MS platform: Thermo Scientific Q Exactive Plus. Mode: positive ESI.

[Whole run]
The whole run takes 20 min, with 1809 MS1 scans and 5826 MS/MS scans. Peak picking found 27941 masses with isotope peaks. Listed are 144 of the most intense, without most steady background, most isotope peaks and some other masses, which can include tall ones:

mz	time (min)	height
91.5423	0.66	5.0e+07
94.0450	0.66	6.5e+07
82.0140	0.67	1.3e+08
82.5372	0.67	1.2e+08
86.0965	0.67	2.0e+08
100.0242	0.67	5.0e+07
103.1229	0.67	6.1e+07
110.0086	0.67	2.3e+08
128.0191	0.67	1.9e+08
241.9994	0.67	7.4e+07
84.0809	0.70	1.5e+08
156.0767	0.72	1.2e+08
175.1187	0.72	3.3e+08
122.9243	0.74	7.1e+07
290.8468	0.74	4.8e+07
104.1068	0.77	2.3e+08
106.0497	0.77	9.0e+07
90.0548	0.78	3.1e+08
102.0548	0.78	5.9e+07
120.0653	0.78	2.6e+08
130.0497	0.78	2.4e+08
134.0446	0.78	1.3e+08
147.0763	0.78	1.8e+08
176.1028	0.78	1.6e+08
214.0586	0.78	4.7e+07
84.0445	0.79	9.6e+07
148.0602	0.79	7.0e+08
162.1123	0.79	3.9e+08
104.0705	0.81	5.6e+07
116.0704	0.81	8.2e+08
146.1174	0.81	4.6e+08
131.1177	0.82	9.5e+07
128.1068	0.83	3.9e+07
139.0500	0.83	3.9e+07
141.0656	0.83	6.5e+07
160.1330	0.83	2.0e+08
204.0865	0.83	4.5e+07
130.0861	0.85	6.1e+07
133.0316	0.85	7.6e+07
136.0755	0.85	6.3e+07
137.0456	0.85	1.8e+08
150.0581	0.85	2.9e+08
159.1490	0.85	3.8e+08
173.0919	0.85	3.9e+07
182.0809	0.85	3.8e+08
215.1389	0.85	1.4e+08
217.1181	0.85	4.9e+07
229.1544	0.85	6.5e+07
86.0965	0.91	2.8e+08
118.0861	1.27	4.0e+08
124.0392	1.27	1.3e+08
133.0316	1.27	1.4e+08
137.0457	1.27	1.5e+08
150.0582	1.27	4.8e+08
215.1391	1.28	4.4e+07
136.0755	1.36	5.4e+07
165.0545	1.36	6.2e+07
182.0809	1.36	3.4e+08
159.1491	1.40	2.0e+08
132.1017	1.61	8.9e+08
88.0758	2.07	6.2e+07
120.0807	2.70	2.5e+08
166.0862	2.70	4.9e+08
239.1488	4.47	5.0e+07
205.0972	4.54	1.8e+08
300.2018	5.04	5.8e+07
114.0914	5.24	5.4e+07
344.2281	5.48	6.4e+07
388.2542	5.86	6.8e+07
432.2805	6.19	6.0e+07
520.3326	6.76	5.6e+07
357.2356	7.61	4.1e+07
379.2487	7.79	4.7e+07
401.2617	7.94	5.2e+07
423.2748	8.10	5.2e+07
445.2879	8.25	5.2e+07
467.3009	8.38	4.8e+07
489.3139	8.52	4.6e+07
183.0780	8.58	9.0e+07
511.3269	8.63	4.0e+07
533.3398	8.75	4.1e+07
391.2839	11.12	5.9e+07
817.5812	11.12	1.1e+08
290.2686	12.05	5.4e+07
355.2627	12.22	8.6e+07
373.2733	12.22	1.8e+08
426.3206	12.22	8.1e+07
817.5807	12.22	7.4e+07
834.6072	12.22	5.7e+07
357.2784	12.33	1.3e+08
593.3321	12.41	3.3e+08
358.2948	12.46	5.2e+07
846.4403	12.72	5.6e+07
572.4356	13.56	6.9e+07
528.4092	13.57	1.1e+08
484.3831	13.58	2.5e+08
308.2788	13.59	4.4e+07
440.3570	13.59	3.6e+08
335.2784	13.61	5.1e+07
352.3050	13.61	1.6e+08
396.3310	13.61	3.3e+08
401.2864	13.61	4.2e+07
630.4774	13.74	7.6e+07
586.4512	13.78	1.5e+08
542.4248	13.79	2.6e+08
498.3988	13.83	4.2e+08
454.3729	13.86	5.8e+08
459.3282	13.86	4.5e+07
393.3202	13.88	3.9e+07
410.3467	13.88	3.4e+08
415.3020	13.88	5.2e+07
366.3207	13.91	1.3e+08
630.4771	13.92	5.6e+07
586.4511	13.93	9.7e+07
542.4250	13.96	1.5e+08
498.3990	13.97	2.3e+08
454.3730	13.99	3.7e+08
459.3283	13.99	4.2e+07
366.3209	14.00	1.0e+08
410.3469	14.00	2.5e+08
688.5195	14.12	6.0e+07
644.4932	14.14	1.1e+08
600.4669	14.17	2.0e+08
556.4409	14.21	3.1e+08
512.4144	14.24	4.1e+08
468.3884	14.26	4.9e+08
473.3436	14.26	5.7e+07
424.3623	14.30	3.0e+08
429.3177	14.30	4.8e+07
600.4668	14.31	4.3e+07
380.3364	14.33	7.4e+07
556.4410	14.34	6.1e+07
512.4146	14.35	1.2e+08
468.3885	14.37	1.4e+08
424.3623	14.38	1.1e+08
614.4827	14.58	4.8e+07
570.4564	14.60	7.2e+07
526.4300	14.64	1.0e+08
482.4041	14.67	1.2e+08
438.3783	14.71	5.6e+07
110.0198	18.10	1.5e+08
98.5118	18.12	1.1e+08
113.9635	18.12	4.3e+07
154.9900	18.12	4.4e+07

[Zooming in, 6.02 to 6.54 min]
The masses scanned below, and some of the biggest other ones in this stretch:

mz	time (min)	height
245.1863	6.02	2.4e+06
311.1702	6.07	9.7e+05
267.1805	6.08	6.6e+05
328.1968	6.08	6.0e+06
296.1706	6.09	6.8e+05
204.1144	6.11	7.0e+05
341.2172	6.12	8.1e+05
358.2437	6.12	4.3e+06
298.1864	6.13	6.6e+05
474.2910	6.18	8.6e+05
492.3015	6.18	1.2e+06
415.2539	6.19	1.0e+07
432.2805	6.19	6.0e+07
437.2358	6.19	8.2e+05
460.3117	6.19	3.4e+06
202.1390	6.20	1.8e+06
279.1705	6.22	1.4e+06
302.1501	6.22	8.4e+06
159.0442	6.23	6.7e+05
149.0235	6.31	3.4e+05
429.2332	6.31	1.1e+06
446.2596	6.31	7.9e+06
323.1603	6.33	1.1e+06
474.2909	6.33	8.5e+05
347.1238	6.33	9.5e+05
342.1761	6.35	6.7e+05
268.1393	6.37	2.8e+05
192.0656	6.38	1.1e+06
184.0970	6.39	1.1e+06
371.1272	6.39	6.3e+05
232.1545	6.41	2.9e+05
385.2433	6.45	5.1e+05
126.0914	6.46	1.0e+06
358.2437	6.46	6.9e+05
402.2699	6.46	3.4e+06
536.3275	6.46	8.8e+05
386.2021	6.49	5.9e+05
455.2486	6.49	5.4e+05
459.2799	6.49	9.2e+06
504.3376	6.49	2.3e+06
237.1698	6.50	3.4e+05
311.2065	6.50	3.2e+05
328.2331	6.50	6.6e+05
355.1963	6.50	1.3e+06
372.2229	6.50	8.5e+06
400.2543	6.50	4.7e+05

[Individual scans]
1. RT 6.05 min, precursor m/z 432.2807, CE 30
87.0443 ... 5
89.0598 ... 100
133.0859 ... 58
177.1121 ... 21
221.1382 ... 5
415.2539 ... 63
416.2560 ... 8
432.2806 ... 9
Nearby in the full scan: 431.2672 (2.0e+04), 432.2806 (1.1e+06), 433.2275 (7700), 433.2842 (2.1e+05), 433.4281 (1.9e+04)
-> Likely Nonaethylene glycol, OCCOCCOCCOCCOCCOCCOCCOCCOCCO (C18H38O10, [M+NH4]+). Class: Organooxygen compounds.
Chance of each structure for C18H38O10 [M+NH4]+: Nonaethylene glycol, OCCOCCOCCOCCOCCOCCOCCOCCOCCO: 0.87; other: 0.13
Peak formulas, by exact mass: 87.0443 = C4H7O2+; 89.0598 = C4H9O2+ (*CCOCCO); 177.1121 = C8H17O4+ (*CCOCCOCCOCCO); 221.1382 = C10H21O5+ (*CCOCCOCCOCCOCCO); 415.2539 = C18H39O10+ (loss of NH3); 432.2806 = C18H42NO10+ precursor

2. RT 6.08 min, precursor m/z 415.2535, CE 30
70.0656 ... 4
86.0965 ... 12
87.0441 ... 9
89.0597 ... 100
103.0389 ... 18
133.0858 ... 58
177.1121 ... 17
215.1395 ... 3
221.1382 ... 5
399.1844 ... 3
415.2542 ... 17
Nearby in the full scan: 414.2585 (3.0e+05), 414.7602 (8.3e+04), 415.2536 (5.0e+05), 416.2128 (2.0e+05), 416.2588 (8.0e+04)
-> Comes out with scan 1, and together they fit one molecule, C18H38O10, as [M+NH4]+ there and [M+H]+ here. Without that clue: Low-mass fragments fit 103.0389 C4H7O3+, 89.0597 C4H9O2+, 87.0441 C4H7O2+, 86.0965 C5H12N+. No formula scored well. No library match.

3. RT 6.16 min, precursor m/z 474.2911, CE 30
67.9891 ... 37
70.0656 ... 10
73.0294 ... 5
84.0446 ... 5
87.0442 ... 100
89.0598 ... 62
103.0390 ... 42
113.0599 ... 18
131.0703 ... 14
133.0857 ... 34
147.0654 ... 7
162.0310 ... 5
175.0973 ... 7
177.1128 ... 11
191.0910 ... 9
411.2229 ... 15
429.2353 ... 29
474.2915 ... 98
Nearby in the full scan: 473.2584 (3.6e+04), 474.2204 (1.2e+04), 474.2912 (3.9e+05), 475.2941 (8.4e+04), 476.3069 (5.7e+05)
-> Likely formula C20H40O11 ([M+NH4]+, ion C20H44NO11+).
Chance of each structure for C20H40O11 [M+NH4]+: CCOC(=O)COCCOCCOCCOCCOCCOCCOCCOCCO (in silico): 0.11; COC(=O)CCOCCOCCOCCOCCOCCOCCOCCOCCO: 0.04; other: 0.85
Peak formulas, by exact mass: 67.9891 = C3O2+•; 87.0442 = C4H7O2+; 89.0598 = C4H9O2+; 103.0390 = C4H7O3+; 113.0599 = C6H9O2+; 131.0703 = C6H11O3+; 147.0654 = C6H11O4+; 175.0973 = C8H15O4+; 177.1128 = C8H17O4+; 191.0910 = C8H15O5+; 411.2229 = C18H35O10+; 474.2915 = C20H44NO11+ precursor

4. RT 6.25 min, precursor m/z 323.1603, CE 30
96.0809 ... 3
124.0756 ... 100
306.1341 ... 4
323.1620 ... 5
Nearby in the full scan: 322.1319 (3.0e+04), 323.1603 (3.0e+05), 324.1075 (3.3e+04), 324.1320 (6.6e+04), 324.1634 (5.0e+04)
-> The ion is C16H23N2O5+.
Peak formulas, by exact mass: 124.0756 = C7H10NO+; 306.1341 = C16H20NO5+ (loss of NH3); 323.1620 = C16H23N2O5+ precursor

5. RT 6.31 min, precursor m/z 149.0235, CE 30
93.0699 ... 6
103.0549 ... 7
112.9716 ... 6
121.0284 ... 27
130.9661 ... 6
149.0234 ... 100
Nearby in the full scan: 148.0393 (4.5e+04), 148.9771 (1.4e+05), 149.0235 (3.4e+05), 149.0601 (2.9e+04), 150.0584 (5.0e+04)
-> The ion is C8H5O3+.
Peak formulas, by exact mass: 121.0284 = C7H5O2+ (loss of CO); 149.0234 = C8H5O3+ precursor

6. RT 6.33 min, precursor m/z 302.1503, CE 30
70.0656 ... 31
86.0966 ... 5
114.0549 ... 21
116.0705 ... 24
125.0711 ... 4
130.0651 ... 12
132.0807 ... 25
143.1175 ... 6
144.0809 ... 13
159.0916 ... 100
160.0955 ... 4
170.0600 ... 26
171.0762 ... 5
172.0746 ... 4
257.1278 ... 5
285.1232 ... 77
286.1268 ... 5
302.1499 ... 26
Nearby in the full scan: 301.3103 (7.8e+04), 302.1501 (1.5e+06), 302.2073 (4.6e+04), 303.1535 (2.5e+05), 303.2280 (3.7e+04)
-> Tentative: trp-pro (C16H19N3O3, [M+H]+), NC(Cc1c[nH]c2ccccc12)C(=O)N1CCCC1C(=O)O, or a close isomer. Class: Organic acids and derivatives / Carboxylic acids and derivatives.
Peak formulas, by exact mass: 132.0807 = C9H10N+; 144.0809 = C10H10N+; 159.0916 = C10H11N2+; 170.0600 = C11H8NO+; 257.1278 = C15H17N2O2+ (loss of CH3NO); 285.1232 = C16H17N2O3+ (loss of NH3); 302.1499 = C16H20N3O3+ precursor

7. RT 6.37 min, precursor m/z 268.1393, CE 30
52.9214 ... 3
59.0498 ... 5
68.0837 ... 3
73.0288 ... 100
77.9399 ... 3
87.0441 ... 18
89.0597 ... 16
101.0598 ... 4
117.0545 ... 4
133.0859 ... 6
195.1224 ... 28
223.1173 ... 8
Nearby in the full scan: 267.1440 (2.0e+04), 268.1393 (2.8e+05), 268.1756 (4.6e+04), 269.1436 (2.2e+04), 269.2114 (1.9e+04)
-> Likely formula C10H18O7 ([M+NH4]+, ion C10H22NO7+). Class: Carboxylic acids and derivatives.
Chance of each structure for C10H18O7 [M+NH4]+: 2-[2-[2-(2-formyloxyethoxy)ethoxy]ethoxy]ethyl formate, O=COCCOCCOCCOCCOC=O: 0.44; O=CC(=O)OCCOCCOCCOCCO (in silico): 0.06; other: 0.50
Peak formulas, by exact mass: 59.0498 = C3H7O+; 73.0288 = C3H5O2+; 87.0441 = C4H7O2+; 89.0597 = C4H9O2+; 195.1224 = C8H19O5+ (loss of C2H3NO2); 223.1173 = C9H19O6+ (loss of CH3NO)

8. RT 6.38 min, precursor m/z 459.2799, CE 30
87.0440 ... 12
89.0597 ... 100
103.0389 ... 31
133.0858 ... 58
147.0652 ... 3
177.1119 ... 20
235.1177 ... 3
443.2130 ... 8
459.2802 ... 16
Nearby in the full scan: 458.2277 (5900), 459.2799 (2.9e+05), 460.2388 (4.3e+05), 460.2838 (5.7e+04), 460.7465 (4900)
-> The ion is C20H43O11+. Class: Organooxygen compounds.
Peak formulas, by exact mass: 87.0440 = C4H7O2+; 89.0597 = C4H9O2+; 103.0389 = C4H7O3+; 177.1119 = C8H17O4+; 459.2802 = C20H43O11+ precursor

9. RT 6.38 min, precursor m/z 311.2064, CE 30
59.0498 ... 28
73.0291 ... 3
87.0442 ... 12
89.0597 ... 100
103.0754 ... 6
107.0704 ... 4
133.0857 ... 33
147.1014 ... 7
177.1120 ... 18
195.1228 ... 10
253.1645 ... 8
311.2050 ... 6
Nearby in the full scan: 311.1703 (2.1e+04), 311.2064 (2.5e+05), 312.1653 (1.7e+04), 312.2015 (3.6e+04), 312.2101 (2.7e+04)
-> The ion is C14H31O7+. Class: Organooxygen compounds.
Peak formulas, by exact mass: 59.0498 = C3H7O+; 87.0442 = C4H7O2+; 89.0597 = C4H9O2+; 103.0754 = C5H11O2+; 147.1014 = C7H15O3+; 177.1120 = C8H17O4+; 195.1228 = C8H19O5+; 253.1645 = C11H25O6+ (loss of C3H6O); 311.2050 = C14H31O7+ precursor

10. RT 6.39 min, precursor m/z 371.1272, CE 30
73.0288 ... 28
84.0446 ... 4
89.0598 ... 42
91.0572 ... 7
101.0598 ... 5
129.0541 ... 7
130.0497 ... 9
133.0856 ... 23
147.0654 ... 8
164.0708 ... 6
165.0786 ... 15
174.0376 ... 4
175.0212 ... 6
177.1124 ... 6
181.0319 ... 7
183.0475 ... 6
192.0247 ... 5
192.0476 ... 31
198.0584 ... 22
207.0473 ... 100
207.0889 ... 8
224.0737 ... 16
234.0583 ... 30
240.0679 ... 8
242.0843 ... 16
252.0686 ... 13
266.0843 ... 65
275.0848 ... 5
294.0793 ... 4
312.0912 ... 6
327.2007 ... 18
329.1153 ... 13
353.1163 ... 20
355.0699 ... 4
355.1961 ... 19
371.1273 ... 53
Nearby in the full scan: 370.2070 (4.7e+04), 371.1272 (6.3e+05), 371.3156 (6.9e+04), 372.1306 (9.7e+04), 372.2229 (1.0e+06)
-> Likely formula C16H22N2O6S ([M+H]+, ion C16H23N2O6S+). Class: Carboxylic acids and derivatives.
Peak formulas, by exact mass: 73.0288 = C3H5O2+; 84.0446 = C4H6NO+; 89.0598 = C4H9O2+; 91.0572 = C4H11S+; 101.0598 = C5H9O2+; 129.0541 = C6H9O3+; 130.0497 = C5H8NO3+; 147.0654 = C6H11O4+; 164.0708 = C9H10NO2+; 165.0786 = C9H11NO2+•; 174.0376 = C10H8NS+; 175.0212 = C10H7OS+; 177.1124 = C8H17O4+; 181.0319 = C9H9O2S+; 183.0475 = C9H11O2S+; 192.0476 = C10H10NOS+; 198.0584 = C9H12NO2S+; 207.0473 = C11H11O2S+; 224.0737 = C11H14NO2S+; 234.0583 = C12H12NO2S+; 240.0679 = C11H14NO3S+; 242.0843 = C11H16NO3S+; 252.0686 = C12H14NO3S+; 266.0843 = C13H16NO3S+; 275.0848 = C14H15N2O2S+; 294.0793 = C14H16NO4S+ (loss of C2H7NO2); 312.0912 = C14H18NO5S+ (loss of C2H5NO); 329.1153 = C14H21N2O5S+ (loss of C2H2O); 353.1163 = C16H21N2O5S+ (loss of H2O); 371.1273 = C16H23N2O6S+ precursor

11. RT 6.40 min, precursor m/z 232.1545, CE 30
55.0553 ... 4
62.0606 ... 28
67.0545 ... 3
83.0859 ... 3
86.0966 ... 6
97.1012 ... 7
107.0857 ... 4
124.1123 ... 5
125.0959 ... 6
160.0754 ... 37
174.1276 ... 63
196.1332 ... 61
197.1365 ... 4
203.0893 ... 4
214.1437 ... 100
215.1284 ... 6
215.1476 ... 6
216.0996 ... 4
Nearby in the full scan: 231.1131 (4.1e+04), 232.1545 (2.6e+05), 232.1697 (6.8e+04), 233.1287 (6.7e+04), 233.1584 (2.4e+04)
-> The ion is C11H22NO4+.
Peak formulas, by exact mass: 62.0606 = C2H8NO+; 86.0966 = C5H12N+; 97.1012 = C7H13+; 124.1123 = C8H14N+; 125.0959 = C8H13O+; 196.1332 = C11H18NO2+ (loss of 2 H2O); 214.1437 = C11H20NO3+ (loss of H2O); 215.1284 = C11H19O4+ (loss of NH3)

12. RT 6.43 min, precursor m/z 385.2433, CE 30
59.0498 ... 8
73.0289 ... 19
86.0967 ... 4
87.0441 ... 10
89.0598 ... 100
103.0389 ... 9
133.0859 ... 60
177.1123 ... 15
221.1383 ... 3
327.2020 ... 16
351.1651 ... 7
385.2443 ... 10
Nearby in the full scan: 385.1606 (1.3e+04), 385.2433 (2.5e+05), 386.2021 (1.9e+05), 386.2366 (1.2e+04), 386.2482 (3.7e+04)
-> Likely formula C17H36O9 ([M+H]+, ion C17H37O9+). Class: Organooxygen compounds.
Chance of each structure for C17H36O9 [M+H]+: COCCOCCOCCOCCOCCOCCOCCOCCO: 0.15; CC(CO)OCCOCCOCCOCCOCCOCCOCCO (in silico): 0.08; CC(O)COCCOCCOCCOCCOCCOCCOCCO: 0.05; OCCCOCCOCCOCCOCCOCCOCCOCCO (in silico): 0.03; other: 0.69
Peak formulas, by exact mass: 59.0498 = C3H7O+; 73.0289 = C3H5O2+; 87.0441 = C4H7O2+; 89.0598 = C4H9O2+; 103.0389 = C4H7O3+; 177.1123 = C8H17O4+; 327.2020 = C14H31O8+ (loss of C3H6O); 385.2443 = C17H37O9+ precursor

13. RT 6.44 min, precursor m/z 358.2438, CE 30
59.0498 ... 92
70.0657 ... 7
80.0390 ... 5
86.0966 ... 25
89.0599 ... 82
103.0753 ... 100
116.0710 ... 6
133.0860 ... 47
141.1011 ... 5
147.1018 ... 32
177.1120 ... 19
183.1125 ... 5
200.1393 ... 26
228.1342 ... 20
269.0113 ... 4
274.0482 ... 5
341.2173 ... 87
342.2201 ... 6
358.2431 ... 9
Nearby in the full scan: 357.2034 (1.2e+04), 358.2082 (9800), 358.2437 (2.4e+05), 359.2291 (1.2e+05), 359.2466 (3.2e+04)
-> The ion is C15H36NO8+. Class: Organooxygen compounds.
Peak formulas, by exact mass: 59.0498 = C3H7O+; 89.0599 = C4H9O2+; 103.0753 = C5H11O2+; 147.1018 = C7H15O3+; 177.1120 = C8H17O4+; 341.2173 = C15H33O8+ (loss of NH3); 358.2431 = C15H36NO8+ precursor

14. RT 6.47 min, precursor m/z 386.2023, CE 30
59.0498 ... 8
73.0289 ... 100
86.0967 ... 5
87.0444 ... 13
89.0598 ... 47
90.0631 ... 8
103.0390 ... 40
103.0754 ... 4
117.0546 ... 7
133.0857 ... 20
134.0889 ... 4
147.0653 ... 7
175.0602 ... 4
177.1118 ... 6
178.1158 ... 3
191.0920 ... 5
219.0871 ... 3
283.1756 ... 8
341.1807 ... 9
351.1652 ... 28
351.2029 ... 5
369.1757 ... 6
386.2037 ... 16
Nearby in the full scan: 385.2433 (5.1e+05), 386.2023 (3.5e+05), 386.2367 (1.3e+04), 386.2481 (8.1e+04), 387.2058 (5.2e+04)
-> The ion is C15H32NO10+. Class: Carboxylic acids and derivatives.
Peak formulas, by exact mass: 59.0498 = C3H7O+; 73.0289 = C3H5O2+; 87.0444 = C4H7O2+; 89.0598 = C4H9O2+; 103.0390 = C4H7O3+; 103.0754 = C5H11O2+; 117.0546 = C5H9O3+; 147.0653 = C6H11O4+; 177.1118 = C8H17O4+; 191.0920 = C8H15O5+; 283.1756 = C12H27O7+; 341.1807 = C14H29O9+ (loss of CH3NO); 351.1652 = C15H27O9+ (loss of H2O + NH3); 369.1757 = C15H29O10+ (loss of NH3); 386.2037 = C15H32NO10+ precursor

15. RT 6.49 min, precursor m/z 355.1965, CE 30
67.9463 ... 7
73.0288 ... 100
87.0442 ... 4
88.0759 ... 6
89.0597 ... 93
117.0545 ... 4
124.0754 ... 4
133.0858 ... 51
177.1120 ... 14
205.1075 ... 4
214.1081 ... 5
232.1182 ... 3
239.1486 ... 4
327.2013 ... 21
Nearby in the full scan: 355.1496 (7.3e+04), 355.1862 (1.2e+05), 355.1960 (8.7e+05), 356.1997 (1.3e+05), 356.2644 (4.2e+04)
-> Likely formula C15H30O9 ([M+H]+, ion C15H31O9+). Class: Carboxylic acids and derivatives.
Chance of each structure for C15H30O9 [M+H]+: O=COCCOCCOCCOCCOCCOCCOCCO (in silico): 0.22; other: 0.78
Peak formulas, by exact mass: 73.0288 = C3H5O2+; 89.0597 = C4H9O2+; 177.1120 = C8H17O4+; 327.2013 = C14H31O8+ (loss of CO)

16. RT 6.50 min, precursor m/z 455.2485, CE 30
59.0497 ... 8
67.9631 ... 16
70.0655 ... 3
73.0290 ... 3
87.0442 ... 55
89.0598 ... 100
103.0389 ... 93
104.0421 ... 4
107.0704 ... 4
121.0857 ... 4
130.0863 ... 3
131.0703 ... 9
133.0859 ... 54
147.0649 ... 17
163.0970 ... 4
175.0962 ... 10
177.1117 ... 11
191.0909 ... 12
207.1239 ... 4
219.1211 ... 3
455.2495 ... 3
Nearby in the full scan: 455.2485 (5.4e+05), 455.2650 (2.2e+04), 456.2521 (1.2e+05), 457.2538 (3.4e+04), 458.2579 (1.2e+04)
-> The ion is C20H39O11+.
Chance of each structure for C20H38O11 [M+H]+: O=C1COCCOCCOCCOCCOCCOCCOCCOCCOCCO1 (in silico): 0.13; COC(=O)CCOCCOCCOCCOCCOCCOCCOCCC(=O)OC: 0.09; other: 0.78
Peak formulas, by exact mass: 59.0497 = C3H7O+; 87.0442 = C4H7O2+; 89.0598 = C4H9O2+; 103.0389 = C4H7O3+; 121.0857 = C5H13O3+; 131.0703 = C6H11O3+; 147.0649 = C6H11O4+; 175.0962 = C8H15O4+; 177.1117 = C8H17O4+; 191.0909 = C8H15O5+; 455.2495 = C20H39O11+ precursor

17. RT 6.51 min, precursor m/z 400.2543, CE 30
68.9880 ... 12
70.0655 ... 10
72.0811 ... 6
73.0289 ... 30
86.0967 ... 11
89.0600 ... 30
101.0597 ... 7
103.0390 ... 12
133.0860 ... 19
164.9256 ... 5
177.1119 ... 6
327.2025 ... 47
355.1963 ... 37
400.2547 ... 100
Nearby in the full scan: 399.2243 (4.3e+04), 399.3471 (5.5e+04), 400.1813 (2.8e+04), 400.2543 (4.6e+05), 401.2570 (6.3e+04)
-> Tentative composition C17H38NO9+.
Peak formulas, by exact mass: 73.0289 = C3H5O2+; 89.0600 = C4H9O2+; 101.0597 = C5H9O2+; 103.0390 = C4H7O3+; 177.1119 = C8H17O4+; 327.2025 = C14H31O8+ (loss of C3H7NO); 355.1963 = C15H31O9+ (loss of C2H7N); 400.2547 = C17H38NO9+ precursor

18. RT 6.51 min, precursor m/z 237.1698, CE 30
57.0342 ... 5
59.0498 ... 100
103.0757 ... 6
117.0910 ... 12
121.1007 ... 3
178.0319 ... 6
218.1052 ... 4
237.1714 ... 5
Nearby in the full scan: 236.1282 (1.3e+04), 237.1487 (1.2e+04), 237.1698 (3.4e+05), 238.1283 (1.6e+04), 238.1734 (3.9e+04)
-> Likely formula C11H24O5 ([M+H]+, ion C11H25O5+). Class: Organooxygen compounds.
Peak formulas, by exact mass: 57.0342 = C3H5O+; 59.0498 = C3H7O+; 103.0757 = C5H11O2+; 117.0910 = C6H13O2+; 237.1714 = C11H25O5+ precursor

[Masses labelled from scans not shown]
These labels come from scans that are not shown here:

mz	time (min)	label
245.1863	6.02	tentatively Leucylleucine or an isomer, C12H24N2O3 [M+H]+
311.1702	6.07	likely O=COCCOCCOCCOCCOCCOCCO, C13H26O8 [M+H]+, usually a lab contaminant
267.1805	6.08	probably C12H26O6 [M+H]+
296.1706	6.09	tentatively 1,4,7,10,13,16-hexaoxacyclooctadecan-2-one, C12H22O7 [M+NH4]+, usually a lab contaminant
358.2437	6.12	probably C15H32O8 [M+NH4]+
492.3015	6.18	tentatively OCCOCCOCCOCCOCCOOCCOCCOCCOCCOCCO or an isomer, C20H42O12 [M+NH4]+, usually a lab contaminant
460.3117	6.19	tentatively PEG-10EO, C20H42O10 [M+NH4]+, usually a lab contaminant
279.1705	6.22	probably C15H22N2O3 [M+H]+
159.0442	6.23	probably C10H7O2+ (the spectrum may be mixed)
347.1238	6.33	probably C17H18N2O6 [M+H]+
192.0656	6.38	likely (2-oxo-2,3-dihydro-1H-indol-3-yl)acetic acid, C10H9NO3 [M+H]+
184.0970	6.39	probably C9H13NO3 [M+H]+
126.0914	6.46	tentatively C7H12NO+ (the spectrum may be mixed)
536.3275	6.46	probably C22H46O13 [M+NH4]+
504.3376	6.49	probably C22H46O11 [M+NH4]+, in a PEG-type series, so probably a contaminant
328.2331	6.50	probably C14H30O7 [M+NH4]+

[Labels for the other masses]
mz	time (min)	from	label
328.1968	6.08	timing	probably [M+NH4]+ of the molecule that gives 311.1702 (likely O=COCCOCCOCCOCCOCCOCCO), usually a lab contaminant
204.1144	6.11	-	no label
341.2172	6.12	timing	probably [M+H]+ of the molecule that gives 358.2437 (C15H32O8)
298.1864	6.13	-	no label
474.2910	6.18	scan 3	probably C20H40O11 [M+NH4]+
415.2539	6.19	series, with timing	probably [M+H]+ of the molecule that gives 432.2805 (likely Nonaethylene glycol), usually a lab contaminant
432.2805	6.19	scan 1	likely Nonaethylene glycol, C18H38O10 [M+NH4]+, usually a lab contaminant
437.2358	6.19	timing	probably [M+Na]+ of the molecule that gives 432.2805 (likely Nonaethylene glycol), usually a lab contaminant
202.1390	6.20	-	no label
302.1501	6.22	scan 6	tentatively trp-pro or an isomer, C16H19N3O3 [M+H]+
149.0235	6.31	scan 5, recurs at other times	C8H5O3+ (perhaps background, or a peak's tail)
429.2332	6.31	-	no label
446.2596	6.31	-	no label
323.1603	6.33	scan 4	C16H23N2O5+
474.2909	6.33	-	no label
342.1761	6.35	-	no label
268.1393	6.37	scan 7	probably C10H18O7 [M+NH4]+
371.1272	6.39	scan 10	probably C16H22N2O6S [M+H]+
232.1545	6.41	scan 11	C11H22NO4+
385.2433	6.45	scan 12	probably C17H36O9 [M+H]+
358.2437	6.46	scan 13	C15H36NO8+
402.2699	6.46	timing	probably [M+NH4]+ of the molecule that gives 385.2433 (C17H36O9)
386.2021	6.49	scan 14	C15H32NO10+
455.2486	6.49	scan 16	C20H39O11+
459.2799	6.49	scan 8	C20H43O11+, in a PEG-type series, so probably a contaminant
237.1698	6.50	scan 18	probably C11H24O5 [M+H]+
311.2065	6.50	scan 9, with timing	probably [M+H]+ of the molecule that gives 328.2331 (C14H30O7)
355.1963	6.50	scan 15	probably C15H30O9 [M+H]+
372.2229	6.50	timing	probably [M+NH4]+ of the molecule that gives 355.1963 (C15H30O9)
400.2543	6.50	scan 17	tentatively C17H38NO9+

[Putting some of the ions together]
- At 6.07 min, 2 masses probably come from one molecule, likely O=COCCOCCOCCOCCOCCOCCO (C13H26O8), usually a lab contaminant: 311.1702 [M+H]+ and 328.1968 [M+NH4]+.
- At 6.12 min, 2 masses probably come from one molecule, C15H32O8: 358.2437 [M+NH4]+ and 341.2172 [M+H]+.
- At 6.19 min, 3 masses probably come from one molecule, likely Nonaethylene glycol (C18H38O10), usually a lab contaminant: 432.2805 [M+NH4]+, 415.2539 [M+H]+ and 437.2358 [M+Na]+.
- At 6.45 min, 2 masses probably come from one molecule, C17H36O9: 385.2433 [M+H]+ and 402.2699 [M+NH4]+.
- At 6.50 min, 2 masses probably come from one molecule, C15H30O9: 355.1963 [M+H]+ and 372.2229 [M+NH4]+.
- At 6.50 min, 2 masses probably come from one molecule, C14H30O7: 328.2331 [M+NH4]+ and 311.2065 [M+H]+.